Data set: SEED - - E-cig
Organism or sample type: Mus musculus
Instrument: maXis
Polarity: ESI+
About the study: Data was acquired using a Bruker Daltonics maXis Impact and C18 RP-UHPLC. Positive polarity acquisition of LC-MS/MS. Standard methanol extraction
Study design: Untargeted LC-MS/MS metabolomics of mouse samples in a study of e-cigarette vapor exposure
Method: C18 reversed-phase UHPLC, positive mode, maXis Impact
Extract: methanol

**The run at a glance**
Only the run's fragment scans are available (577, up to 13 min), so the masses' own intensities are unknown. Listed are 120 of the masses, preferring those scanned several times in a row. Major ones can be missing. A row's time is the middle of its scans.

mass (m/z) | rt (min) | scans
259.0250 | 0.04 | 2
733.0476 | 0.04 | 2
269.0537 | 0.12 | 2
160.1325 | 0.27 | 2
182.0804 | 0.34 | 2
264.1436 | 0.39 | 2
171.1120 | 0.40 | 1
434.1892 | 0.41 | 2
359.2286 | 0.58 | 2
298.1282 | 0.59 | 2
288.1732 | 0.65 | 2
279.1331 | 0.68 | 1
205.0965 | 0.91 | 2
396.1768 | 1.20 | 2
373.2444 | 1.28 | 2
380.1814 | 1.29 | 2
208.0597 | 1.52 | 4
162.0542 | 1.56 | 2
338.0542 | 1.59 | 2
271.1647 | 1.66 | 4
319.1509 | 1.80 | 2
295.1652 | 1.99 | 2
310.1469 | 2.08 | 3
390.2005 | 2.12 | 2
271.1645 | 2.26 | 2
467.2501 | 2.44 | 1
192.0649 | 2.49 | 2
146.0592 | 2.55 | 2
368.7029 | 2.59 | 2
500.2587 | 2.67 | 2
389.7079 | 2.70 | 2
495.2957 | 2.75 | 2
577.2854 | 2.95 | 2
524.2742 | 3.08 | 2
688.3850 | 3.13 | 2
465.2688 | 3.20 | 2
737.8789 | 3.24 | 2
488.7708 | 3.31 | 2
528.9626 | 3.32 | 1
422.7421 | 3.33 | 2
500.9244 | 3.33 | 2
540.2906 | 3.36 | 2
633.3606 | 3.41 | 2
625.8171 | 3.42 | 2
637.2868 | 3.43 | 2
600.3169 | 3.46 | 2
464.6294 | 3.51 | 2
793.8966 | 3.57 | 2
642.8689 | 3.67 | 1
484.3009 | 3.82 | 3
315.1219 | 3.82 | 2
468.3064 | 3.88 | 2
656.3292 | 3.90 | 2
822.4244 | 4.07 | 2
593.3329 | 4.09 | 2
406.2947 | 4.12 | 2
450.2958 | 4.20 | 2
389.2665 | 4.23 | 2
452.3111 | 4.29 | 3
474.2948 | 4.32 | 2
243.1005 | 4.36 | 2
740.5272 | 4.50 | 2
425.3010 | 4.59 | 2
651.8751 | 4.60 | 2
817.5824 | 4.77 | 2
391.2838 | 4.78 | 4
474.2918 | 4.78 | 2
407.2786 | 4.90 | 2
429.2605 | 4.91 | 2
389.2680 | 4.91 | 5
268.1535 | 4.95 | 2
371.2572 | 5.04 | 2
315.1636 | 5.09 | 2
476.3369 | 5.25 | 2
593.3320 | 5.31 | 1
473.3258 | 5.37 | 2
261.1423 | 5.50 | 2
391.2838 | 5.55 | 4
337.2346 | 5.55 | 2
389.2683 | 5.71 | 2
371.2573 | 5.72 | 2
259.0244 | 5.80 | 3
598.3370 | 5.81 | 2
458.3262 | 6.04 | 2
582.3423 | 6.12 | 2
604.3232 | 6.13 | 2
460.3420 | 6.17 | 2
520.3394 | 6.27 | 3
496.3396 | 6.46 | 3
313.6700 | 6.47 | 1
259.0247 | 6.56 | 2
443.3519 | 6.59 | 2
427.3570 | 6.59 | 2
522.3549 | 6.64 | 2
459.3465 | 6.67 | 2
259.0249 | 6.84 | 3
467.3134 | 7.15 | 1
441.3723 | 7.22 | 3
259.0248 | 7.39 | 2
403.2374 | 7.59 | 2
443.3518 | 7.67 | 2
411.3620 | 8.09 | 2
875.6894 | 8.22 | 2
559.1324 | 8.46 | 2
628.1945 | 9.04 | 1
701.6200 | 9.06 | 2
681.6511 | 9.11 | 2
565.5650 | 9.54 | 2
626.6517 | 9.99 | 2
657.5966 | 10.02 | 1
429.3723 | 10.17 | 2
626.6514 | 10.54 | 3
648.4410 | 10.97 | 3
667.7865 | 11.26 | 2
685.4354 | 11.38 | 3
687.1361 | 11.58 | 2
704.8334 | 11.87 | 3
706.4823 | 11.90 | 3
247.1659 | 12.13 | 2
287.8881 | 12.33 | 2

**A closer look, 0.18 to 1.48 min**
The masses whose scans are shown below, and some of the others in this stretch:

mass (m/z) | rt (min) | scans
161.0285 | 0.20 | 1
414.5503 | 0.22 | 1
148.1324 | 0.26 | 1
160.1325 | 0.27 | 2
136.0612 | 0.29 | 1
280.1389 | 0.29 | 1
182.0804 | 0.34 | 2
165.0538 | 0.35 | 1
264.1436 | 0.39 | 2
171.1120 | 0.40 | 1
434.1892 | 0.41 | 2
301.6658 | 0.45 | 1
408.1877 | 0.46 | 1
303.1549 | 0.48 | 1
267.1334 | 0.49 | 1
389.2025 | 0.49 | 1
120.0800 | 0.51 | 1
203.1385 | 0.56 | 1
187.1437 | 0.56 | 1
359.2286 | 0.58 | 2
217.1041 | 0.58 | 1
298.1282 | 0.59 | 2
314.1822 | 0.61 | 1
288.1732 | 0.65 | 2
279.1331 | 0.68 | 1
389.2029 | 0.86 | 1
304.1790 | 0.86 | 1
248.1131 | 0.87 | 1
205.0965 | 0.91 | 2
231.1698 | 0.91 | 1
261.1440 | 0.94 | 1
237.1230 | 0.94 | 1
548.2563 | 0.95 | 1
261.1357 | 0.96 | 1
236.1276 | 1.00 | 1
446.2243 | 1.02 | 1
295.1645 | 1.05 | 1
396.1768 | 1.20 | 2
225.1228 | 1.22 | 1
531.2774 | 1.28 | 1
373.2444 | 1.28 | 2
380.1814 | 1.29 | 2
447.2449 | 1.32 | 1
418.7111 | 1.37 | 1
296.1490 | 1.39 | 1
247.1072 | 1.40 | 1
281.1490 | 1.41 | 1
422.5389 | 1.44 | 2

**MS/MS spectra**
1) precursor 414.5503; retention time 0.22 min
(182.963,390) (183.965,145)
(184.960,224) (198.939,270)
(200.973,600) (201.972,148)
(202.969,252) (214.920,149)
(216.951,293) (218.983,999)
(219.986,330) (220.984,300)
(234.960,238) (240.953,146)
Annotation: Likely inorganic or metal-containing ion.

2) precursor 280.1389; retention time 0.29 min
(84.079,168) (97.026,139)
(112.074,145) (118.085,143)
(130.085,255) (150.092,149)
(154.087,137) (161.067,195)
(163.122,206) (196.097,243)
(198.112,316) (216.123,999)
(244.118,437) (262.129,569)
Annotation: Ion C11H22NO7+, likely [M+H]+ of C11H21NO7; structure open. Likely class: Carboxylic acids and derivatives. This scan alone may not settle the call.
Peaks:
216.123: C10H18NO4+ loss of CH2O2 + H2O
198.112: C10H16NO3+
130.085: C6H12NO2+
118.085: C5H12NO2+
112.074: C6H10NO+
Possible structures for C11H21NO7 [M+H]+ (probability):
CC(C)C(NCC(=O)C(O)C(O)C(O)CO)C(=O)O: 7%
N-(1-Deoxy-1-fructosyl)valine, CC(C)C(NCC1(O)OC(CO)C(O)C1O)C(=O)O: 7%
N-(1-deoxy-fructopyranos-1-yl)-valine betaine, CC(C)C(NCC1(O)OCC(O)C(O)C1O)C(=O)O: 5%
CC(C)C(NC(C=O)C(O)C(O)C(O)CO)C(=O)O: 4%
none of these: 77%

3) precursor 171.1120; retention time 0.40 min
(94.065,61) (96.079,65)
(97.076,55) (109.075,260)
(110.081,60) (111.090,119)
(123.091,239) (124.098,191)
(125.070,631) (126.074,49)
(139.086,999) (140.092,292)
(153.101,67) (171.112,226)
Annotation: The ion is C8H15N2O2+.
Peaks:
171.112: C8H15N2O2+ (precursor)
153.101: C8H13N2O+ loss of H2O
139.086: C7H11N2O+ loss of CH4O
125.070: C6H9N2O+ loss of C2H6O
123.091: C7H11N2+ loss of CH4O2
111.090: C6H11N2+ loss of C2H4O2
109.075: C6H9N2+ loss of C2H6O2
97.076: C5H9N2+ loss of C3H6O2
94.065: C6H8N+ loss of C2H7NO2

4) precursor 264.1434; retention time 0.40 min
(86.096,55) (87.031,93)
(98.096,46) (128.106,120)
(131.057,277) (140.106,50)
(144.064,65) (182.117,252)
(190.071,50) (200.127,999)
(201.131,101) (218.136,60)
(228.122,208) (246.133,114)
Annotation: Ion C11H22NO6+, likely [M+H]+ of C11H21NO6; structure open. Likely class: Carboxylic acids and derivatives.
Peaks:
246.133: C11H20NO5+ loss of H2O
228.122: C11H18NO4+ loss of 2 H2O
200.127: C10H18NO3+ loss of CH2O2 + H2O
182.117: C10H16NO2+
144.064: C6H10NO3+
140.106: C8H14NO+
128.106: C7H14NO+
98.096: C6H12N+
86.096: C5H12N+
Possible structures for C11H21NO6 [M+H]+ (probability):
CC(C)CC(NCC(=O)C(O)C(O)CO)C(=O)O: 19%
CC(C)CC(NCC1(O)OCC(O)C1O)C(=O)O (in silico): 16%
none of these: 65%

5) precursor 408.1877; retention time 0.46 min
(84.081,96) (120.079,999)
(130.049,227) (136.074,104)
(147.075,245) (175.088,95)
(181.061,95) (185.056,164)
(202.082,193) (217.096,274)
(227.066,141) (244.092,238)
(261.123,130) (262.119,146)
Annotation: [M+H]+ of C18H25N5O6; probably Phe-Asn-Gln, NC(=O)CCC(NC(=O)C(CC(N)=O)NC(=O)C(N)Cc1ccccc1)C(=O)O or a near isomer. Likely class: Polypeptides.
Peaks:
261.123: C17H15N3+•
227.066: C12H9N3O2+•
217.096: C12H13N2O2+
202.082: C7H12N3O4+
147.075: C5H11N2O3+
136.074: C6H8N4+•
130.049: C5H8NO3+
120.079: C8H10N+
84.081: C5H10N+

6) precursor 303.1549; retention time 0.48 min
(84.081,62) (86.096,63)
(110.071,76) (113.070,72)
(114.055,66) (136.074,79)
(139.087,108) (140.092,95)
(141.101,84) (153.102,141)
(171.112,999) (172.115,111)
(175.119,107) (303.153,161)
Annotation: Best ion formula, uncertain: C13H23N2O6+. The call may need more than this one scan.
Peaks:
303.153: C13H23N2O6+ (precursor)
171.112: C8H15N2O2+
141.101: C7H13N2O+
136.074: C8H10NO+
114.055: C5H8NO2+
113.070: C5H9N2O+
86.096: C5H12N+
84.081: C5H10N+
Possible structures for C13H22N2O6 [M+H]+ (probability):
CC(=O)NC(CCCN(O)C(=O)C=C(C)CCO)C(=O)O: 29%
none of these: 71%

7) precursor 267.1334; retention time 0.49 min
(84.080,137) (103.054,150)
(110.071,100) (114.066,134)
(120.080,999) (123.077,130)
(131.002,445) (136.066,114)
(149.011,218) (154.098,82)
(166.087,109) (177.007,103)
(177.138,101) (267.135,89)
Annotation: Best ion formula, uncertain: C13H19N2O4+. Likely class: Carboxylic acids and derivatives.
Peaks:
267.135: C13H19N2O4+ (precursor)
177.138: C11H17N2+ loss of C2H2O4
120.080: C8H10N+
103.054: C8H7+
84.080: C5H10N+

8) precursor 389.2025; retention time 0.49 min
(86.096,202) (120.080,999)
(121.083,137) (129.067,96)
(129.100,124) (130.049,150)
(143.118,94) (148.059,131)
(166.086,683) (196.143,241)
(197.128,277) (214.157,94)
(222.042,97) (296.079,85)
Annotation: Ion C16H29N4O7+, likely [M+H]+ of C16H28N4O7; structure open.
Peaks:
214.157: C15H20N+
197.128: C10H17N2O2+
196.143: C10H18N3O+
166.086: C9H12NO2+
148.059: C5H10NO4+
130.049: C5H8NO3+
120.080: C8H10N+
86.096: C5H12N+

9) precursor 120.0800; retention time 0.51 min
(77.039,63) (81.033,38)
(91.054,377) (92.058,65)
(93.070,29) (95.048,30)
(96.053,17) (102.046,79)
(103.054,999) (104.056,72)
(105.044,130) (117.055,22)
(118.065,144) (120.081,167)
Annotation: The ion is C8H10N+.
Peaks:
120.081: C8H10N+ (precursor)
103.054: C8H7+ loss of NH3
91.054: C7H7+ loss of CH3N
77.039: C6H5+ loss of C2H5N

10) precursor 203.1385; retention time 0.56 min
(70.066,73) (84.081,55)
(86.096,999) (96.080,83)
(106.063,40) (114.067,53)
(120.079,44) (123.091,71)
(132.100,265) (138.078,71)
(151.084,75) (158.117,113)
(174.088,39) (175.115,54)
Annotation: [M+H]+ of C9H18N2O3; a weak lead is Ala-Leu, CC(C)CC(NC(=O)C(C)N)C(=O)O or something close to it. Likely class: Carboxylic acids and derivatives.
Peaks:
158.117: C8H16NO2+ loss of CH3NO
132.100: C6H14NO2+ loss of C3H5NO
123.091: C7H11N2+
96.080: C6H10N+
86.096: C5H12N+
84.081: C5H10N+

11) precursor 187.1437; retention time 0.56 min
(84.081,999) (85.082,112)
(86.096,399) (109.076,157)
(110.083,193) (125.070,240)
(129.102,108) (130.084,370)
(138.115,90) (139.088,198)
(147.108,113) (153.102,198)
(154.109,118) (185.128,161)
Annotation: Ion C9H19N2O2+, likely [M+H]+ of C9H18N2O2; structure open.
Peaks:
153.102: C8H13N2O+
129.102: C6H13N2O+ loss of C3H6O
125.070: C6H9N2O+
86.096: C5H12N+
84.081: C5H10N+

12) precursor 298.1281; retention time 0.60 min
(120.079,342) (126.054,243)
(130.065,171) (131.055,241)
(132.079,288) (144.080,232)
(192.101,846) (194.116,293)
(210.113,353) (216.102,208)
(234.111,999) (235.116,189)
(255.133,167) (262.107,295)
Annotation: Ion C14H20NO6+, likely [M+H]+ of C14H19NO6; structure open.
Peaks:
262.107: C14H16NO4+ loss of 2 H2O
234.111: C13H16NO3+ loss of CH2O2 + H2O
194.116: C11H16NO2+
192.101: C11H14NO2+
144.080: C10H10N+
130.065: C9H8N+
126.054: C6H8NO2+
120.079: C8H10N+
Possible structures for C14H19NO6 [M+H]+ (probability):
O=C(O)C(Cc1ccccc1)NCC(=O)C(O)C(O)CO: 22%
O=C(O)C(Cc1ccccc1)NCC1(O)OCC(O)C1O: 18%
O=CC(NC(Cc1ccccc1)C(=O)O)C(O)C(O)CO (in silico): 3%
none of these: 57%

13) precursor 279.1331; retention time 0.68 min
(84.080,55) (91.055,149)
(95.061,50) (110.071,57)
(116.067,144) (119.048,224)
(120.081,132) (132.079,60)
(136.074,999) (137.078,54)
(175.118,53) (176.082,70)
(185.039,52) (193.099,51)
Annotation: [M+H]+ of C14H18N2O4; a weak lead is tyrosyl-proline, NC(Cc1ccc(O)cc1)C(=O)N1CCCC1C(=O)O or something close to it. Likely class: Carboxylic acids and derivatives. This scan alone may not settle the call.
Peaks:
136.074: C8H10NO+
119.048: C8H7O+
91.055: C7H7+
84.080: C5H10N+

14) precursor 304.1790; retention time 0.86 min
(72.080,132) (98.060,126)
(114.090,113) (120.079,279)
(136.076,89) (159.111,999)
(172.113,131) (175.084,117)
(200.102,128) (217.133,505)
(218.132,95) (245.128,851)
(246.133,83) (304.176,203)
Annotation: By mass alone: 98.060 C5H8NO+, 72.080 C4H10N+. Formula: undetermined. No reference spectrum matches.

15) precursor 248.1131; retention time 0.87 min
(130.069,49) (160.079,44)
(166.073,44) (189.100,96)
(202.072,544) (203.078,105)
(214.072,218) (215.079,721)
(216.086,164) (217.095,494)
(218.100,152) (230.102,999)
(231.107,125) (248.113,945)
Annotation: Ion C11H14N5O2+, likely [M+H]+ of C11H13N5O2; structure open.
Peaks:
248.113: C11H14N5O2+ (precursor)
230.102: C11H12N5O+ loss of H2O
217.095: C10H11N5O+•
216.086: C10H10N5O+ loss of CH4O
215.079: C10H9N5O+•
214.072: C10H8N5O+
203.078: C9H9N5O+•
202.072: C9H8N5O+ loss of C2H6O
Possible structures for C11H13N5O2 [M+H]+ (probability):
CC(CO)c1cn2c3nc[nH]c3c(=O)n(C)c2n1 (in silico): 17%
none of these: 83%

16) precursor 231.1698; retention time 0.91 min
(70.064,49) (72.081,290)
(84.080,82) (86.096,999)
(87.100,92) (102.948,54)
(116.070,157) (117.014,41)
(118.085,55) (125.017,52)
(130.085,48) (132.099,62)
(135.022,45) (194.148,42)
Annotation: [M+H]+ of C11H22N2O3; a weak lead is H-Ile-Val-OH, CCC(C)C(N)C(=O)NC(C(=O)O)C(C)C or something close to it. Likely class: Carboxylic acids and derivatives.
Peaks:
130.085: C6H12NO2+
116.070: C5H10NO2+
86.096: C5H12N+
84.080: C5H10N+
72.081: C4H10N+
Possible structures for C11H22N2O3 [M+H]+ (probability):
H-Ile-Val-OH, CCC(C)C(N)C(=O)NC(C(=O)O)C(C)C: 11%
Leucylvaline, CC(C)CC(N)C(=O)NC(C(=O)O)C(C)C: 9%
none of these: 80%

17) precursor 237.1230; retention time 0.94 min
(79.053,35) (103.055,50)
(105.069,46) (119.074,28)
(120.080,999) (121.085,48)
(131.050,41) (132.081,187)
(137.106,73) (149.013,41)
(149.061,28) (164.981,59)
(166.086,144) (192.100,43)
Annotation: Ion C12H17N2O3+, likely [M+H]+ of C12H16N2O3; structure open. Likely class: Carboxylic acids and derivatives.
Peaks:
192.100: C11H14NO2+ loss of CH3NO
166.086: C9H12NO2+ loss of C3H5NO
137.106: C8H13N2+
120.080: C8H10N+
105.069: C8H9+
Possible structures for C12H16N2O3 [M+H]+ (probability):
2-(ethylcarbamoylamino)-3-phenylpropanoic acid, CCNC(=O)NC(Cc1ccccc1)C(=O)O: 14%
Ala-phe, CC(N)C(=O)NC(Cc1ccccc1)C(=O)O: 11%
beta-Ala-Phe, NCCC(=O)NC(Cc1ccccc1)C(=O)O: 5%
none of these: 70%

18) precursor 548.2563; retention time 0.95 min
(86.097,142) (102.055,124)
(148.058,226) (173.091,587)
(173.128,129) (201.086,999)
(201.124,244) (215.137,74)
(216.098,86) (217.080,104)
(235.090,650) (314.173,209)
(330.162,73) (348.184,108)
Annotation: Ion C22H38N5O11+, likely [M+H]+ of C22H37N5O11; structure open. Likely class: Polypeptides.
Peaks:
348.184: C13H26N5O6+
330.162: C14H24N3O6+
314.173: C19H24NO3+
235.090: C8H15N2O6+
217.080: C8H13N2O5+
215.137: C10H19N2O3+
201.124: C12H15N3+•
201.086: C8H13N2O4+
173.128: C8H17N2O2+
173.091: C7H13N2O3+
102.055: C4H8NO2+
86.097: C5H12N+

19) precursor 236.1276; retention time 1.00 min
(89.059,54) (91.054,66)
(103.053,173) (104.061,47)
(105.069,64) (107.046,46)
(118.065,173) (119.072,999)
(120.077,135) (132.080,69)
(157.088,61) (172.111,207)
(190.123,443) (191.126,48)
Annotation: Ion C13H18NO3+, likely [M+H]+ of C13H17NO3; structure open. Likely class: Carboxylic acids and derivatives.
Peaks:
172.111: C12H14N+ loss of CH2O2 + H2O
132.080: C9H10N+
119.072: C8H9N+•
118.065: C8H8N+
105.069: C8H9+
103.053: C8H7+
91.054: C7H7+
Possible structures for C13H17NO3 [M+H]+ (probability):
CC(=O)C(C)NC(Cc1ccccc1)C(=O)O (in silico): 19%
none of these: 81%

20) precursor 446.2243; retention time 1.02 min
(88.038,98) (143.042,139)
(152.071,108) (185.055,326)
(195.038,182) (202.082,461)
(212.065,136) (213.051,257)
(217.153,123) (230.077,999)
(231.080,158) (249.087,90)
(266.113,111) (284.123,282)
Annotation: Ion C18H32N5O8+, likely [M+H]+ of C18H31N5O8; structure open. Likely class: Polypeptides.
Peaks:
284.123: C12H18N3O5+
217.153: C10H21N2O3+
212.065: C8H10N3O4+
202.082: C7H12N3O4+
195.038: C8H7N2O4+
185.055: C7H9N2O4+
88.038: C3H6NO2+
Possible structures for C18H31N5O8 [M+H]+ (probability):
CC(C)C(NC(=O)C(NC(=O)C(CC(N)=O)NC(=O)C(N)CC(=O)O)C(C)C)C(=O)O (in silico): 18%
none of these: 82%

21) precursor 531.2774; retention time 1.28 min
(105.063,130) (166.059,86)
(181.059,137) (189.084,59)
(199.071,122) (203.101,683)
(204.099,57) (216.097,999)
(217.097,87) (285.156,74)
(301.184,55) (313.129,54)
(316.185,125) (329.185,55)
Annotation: Ion C22H39N6O9+, likely [M+H]+ of C22H38N6O9; structure open. Likely class: Polypeptides.
Peaks:
329.185: C19H25N2O3+
316.185: C14H26N3O5+
301.184: C13H25N4O4+
217.097: C12H13N2O2+
216.097: C8H14N3O4+
203.101: C8H15N2O4+
181.059: C8H9N2O3+
166.059: C7H8N3O2+

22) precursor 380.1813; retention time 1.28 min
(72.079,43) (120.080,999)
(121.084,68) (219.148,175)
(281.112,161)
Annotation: [M+H]+ of C18H25N3O6; a weak lead is Asp-Val-Phe, CC(C)C(NC(=O)C(N)CC(=O)O)C(=O)NC(Cc1ccccc1)C(=O)O or something close to it.
Peaks:
281.112: C13H17N2O5+ loss of C5H9NO
219.148: C13H19N2O+
120.080: C8H10N+
72.079: C4H10N+

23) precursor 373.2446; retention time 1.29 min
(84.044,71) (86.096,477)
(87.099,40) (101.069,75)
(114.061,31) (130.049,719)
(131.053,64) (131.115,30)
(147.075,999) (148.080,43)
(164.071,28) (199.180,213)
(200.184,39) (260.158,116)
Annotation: Ion C17H33N4O5+, likely [M+H]+ of C17H32N4O5; structure open. Likely class: Polypeptides.
Peaks:
260.158: C11H22N3O4+
199.180: C11H23N2O+
147.075: C5H11N2O3+
130.049: C5H8NO3+
86.096: C5H12N+
84.044: C4H6NO+
Possible structures for C17H32N4O5 [M+H]+ (probability):
Leu-Leu-Gln, CC(C)CC(N)C(=O)NC(CC(C)C)C(=O)NC(CCC(N)=O)C(=O)O: 12%
Ile-Ile-Gln, CCC(C)C(N)C(=O)NC(C(=O)NC(CCC(N)=O)C(=O)O)C(C)CC: 9%
Leu-Ile-Gln, CCC(C)C(NC(=O)C(N)CC(C)C)C(=O)NC(CCC(N)=O)C(=O)O: 8%
Ile-Leu-Gln, CCC(C)C(N)C(=O)NC(CC(C)C)C(=O)NC(CCC(N)=O)C(=O)O: 7%
none of these: 64%

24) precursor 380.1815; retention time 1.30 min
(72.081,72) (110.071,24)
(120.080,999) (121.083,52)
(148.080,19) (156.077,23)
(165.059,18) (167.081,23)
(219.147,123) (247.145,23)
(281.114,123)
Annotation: [M+H]+ of C18H25N3O6; a weak lead is Val-Phe-Asp, CC(C)C(N)C(=O)NC(Cc1ccccc1)C(=O)NC(CC(=O)O)C(=O)O or something close to it. Likely class: Polypeptides.
Peaks:
281.114: C16H15N3O2+•
219.147: C13H19N2O+
120.080: C8H10N+
72.081: C4H10N+

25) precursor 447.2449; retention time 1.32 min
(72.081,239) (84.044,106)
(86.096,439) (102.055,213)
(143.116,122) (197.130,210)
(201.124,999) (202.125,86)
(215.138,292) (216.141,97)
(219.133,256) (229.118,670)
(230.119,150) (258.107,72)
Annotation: Ion C19H35N4O8+, likely [M+H]+ of C19H34N4O8; structure open. Likely class: Polypeptides.
Peaks:
258.107: C10H16N3O5+
229.118: C10H17N2O4+
219.133: C9H19N2O4+
215.138: C10H19N2O3+
102.055: C4H8NO2+
86.096: C5H12N+
84.044: C4H6NO+
Possible structures for C19H34N4O8 [M+H]+ (probability):
CC(C)CC(NC(=O)C(CCC(=O)O)NC(=O)C(N)C(C)C)C(=O)NC(CO)C(=O)O (in silico): 12%
CCC(C)C(NC(=O)C(CCC(=O)O)NC(=O)C(N)C(C)C)C(=O)NC(CO)C(=O)O (in silico): 5%
none of these: 83%

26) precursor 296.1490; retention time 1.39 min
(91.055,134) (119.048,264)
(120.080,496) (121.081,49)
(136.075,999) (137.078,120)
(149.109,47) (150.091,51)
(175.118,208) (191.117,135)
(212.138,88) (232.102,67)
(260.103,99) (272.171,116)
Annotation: By mass alone: 150.091 C9H12NO+, 136.075 C8H10NO+, 120.080 C8H10N+. Formula: undetermined. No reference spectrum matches.

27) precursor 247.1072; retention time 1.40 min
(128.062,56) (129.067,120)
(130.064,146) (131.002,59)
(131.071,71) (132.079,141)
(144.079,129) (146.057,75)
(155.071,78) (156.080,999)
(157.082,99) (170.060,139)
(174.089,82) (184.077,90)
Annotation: Ranked ion formulas (unconfirmed): C13H15N2O3+, score 0.90. If right, neutral C13H14N2O3, [M+H]+. Assuming C13H15N2O3+: peaks explained: 174.089 C11H12NO+, 170.060 C11H8NO+, 156.080 C11H10N+, 132.079 C9H10N+, 130.064 C9H8N+. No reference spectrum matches.

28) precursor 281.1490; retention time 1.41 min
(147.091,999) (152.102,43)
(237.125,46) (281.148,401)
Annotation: Best ion formula, uncertain: C14H21N2O4+. The call may need more than this one scan.
Peaks:
281.148: C14H21N2O4+ (precursor)
147.091: C9H11N2+

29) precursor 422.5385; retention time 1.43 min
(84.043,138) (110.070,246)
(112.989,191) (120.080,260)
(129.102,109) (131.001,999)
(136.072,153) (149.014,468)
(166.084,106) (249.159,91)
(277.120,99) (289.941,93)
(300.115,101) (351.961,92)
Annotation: By mass alone: 129.102 C6H13N2O+, 120.080 C8H10N+, 84.043 C4H6NO+. Formula: undetermined. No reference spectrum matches.

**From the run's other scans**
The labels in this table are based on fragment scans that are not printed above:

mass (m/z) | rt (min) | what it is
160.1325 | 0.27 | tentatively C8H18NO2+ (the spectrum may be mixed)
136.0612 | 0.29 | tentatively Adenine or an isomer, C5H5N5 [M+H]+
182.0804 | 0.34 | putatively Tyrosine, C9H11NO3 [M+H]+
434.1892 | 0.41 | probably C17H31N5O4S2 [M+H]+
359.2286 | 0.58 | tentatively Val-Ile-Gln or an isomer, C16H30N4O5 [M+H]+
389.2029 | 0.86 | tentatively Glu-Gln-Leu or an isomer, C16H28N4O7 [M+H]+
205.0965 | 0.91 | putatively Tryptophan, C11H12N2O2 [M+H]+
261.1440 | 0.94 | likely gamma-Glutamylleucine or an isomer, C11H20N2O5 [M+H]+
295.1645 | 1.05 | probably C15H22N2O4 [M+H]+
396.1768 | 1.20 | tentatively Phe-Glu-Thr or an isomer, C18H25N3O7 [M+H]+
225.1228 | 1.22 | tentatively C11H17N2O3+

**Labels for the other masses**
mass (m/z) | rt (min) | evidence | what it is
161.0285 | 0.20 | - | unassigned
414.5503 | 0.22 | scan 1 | probably an inorganic or metal-containing ion
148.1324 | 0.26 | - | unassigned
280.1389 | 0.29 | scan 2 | probably C11H21NO7 [M+H]+
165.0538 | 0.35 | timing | probably [M+H-NH3]+ of the molecule that gives 182.0804 (putatively Tyrosine)
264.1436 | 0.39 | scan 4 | probably C11H21NO6 [M+H]+
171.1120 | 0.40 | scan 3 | C8H15N2O2+
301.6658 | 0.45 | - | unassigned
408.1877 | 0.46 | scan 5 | likely Phe-Asn-Gln or an isomer, C18H25N5O6 [M+H]+
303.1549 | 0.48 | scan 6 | tentatively C13H23N2O6+
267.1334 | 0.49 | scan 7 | tentatively C13H19N2O4+
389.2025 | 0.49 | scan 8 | probably C16H28N4O7 [M+H]+
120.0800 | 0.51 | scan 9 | C8H10N+
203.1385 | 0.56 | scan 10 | tentatively Ala-Leu or an isomer, C9H18N2O3 [M+H]+
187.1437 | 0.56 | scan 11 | probably C9H18N2O2 [M+H]+
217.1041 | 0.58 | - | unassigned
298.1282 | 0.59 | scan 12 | probably C14H19NO6 [M+H]+
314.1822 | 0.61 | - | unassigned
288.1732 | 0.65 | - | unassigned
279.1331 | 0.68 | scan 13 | tentatively tyrosyl-proline or an isomer, C14H18N2O4 [M+H]+
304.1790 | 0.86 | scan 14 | unassigned
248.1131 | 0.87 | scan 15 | probably C11H13N5O2 [M+H]+
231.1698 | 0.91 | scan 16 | tentatively H-Ile-Val-OH or an isomer, C11H22N2O3 [M+H]+
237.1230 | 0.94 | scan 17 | probably C12H16N2O3 [M+H]+
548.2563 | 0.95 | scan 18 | probably C22H37N5O11 [M+H]+
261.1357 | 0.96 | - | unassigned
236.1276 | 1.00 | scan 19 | probably C13H17NO3 [M+H]+
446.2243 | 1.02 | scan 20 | probably C18H31N5O8 [M+H]+
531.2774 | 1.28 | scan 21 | probably C22H38N6O9 [M+H]+
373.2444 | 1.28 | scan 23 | probably C17H32N4O5 [M+H]+
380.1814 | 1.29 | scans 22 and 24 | tentatively Asp-Val-Phe or an isomer, C18H25N3O6 [M+H]+
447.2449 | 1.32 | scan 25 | probably C19H34N4O8 [M+H]+
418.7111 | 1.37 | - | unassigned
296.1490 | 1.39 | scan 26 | unassigned
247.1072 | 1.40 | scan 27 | unassigned
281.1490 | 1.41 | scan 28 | tentatively C14H21N2O4+
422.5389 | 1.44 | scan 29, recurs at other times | unassigned (perhaps background, or a peak's tail)

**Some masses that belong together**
- At 0.34 min, 2 masses probably come from one molecule, putatively Tyrosine (C9H11NO3): 182.0804 [M+H]+ and 165.0538 [M+H-NH3]+.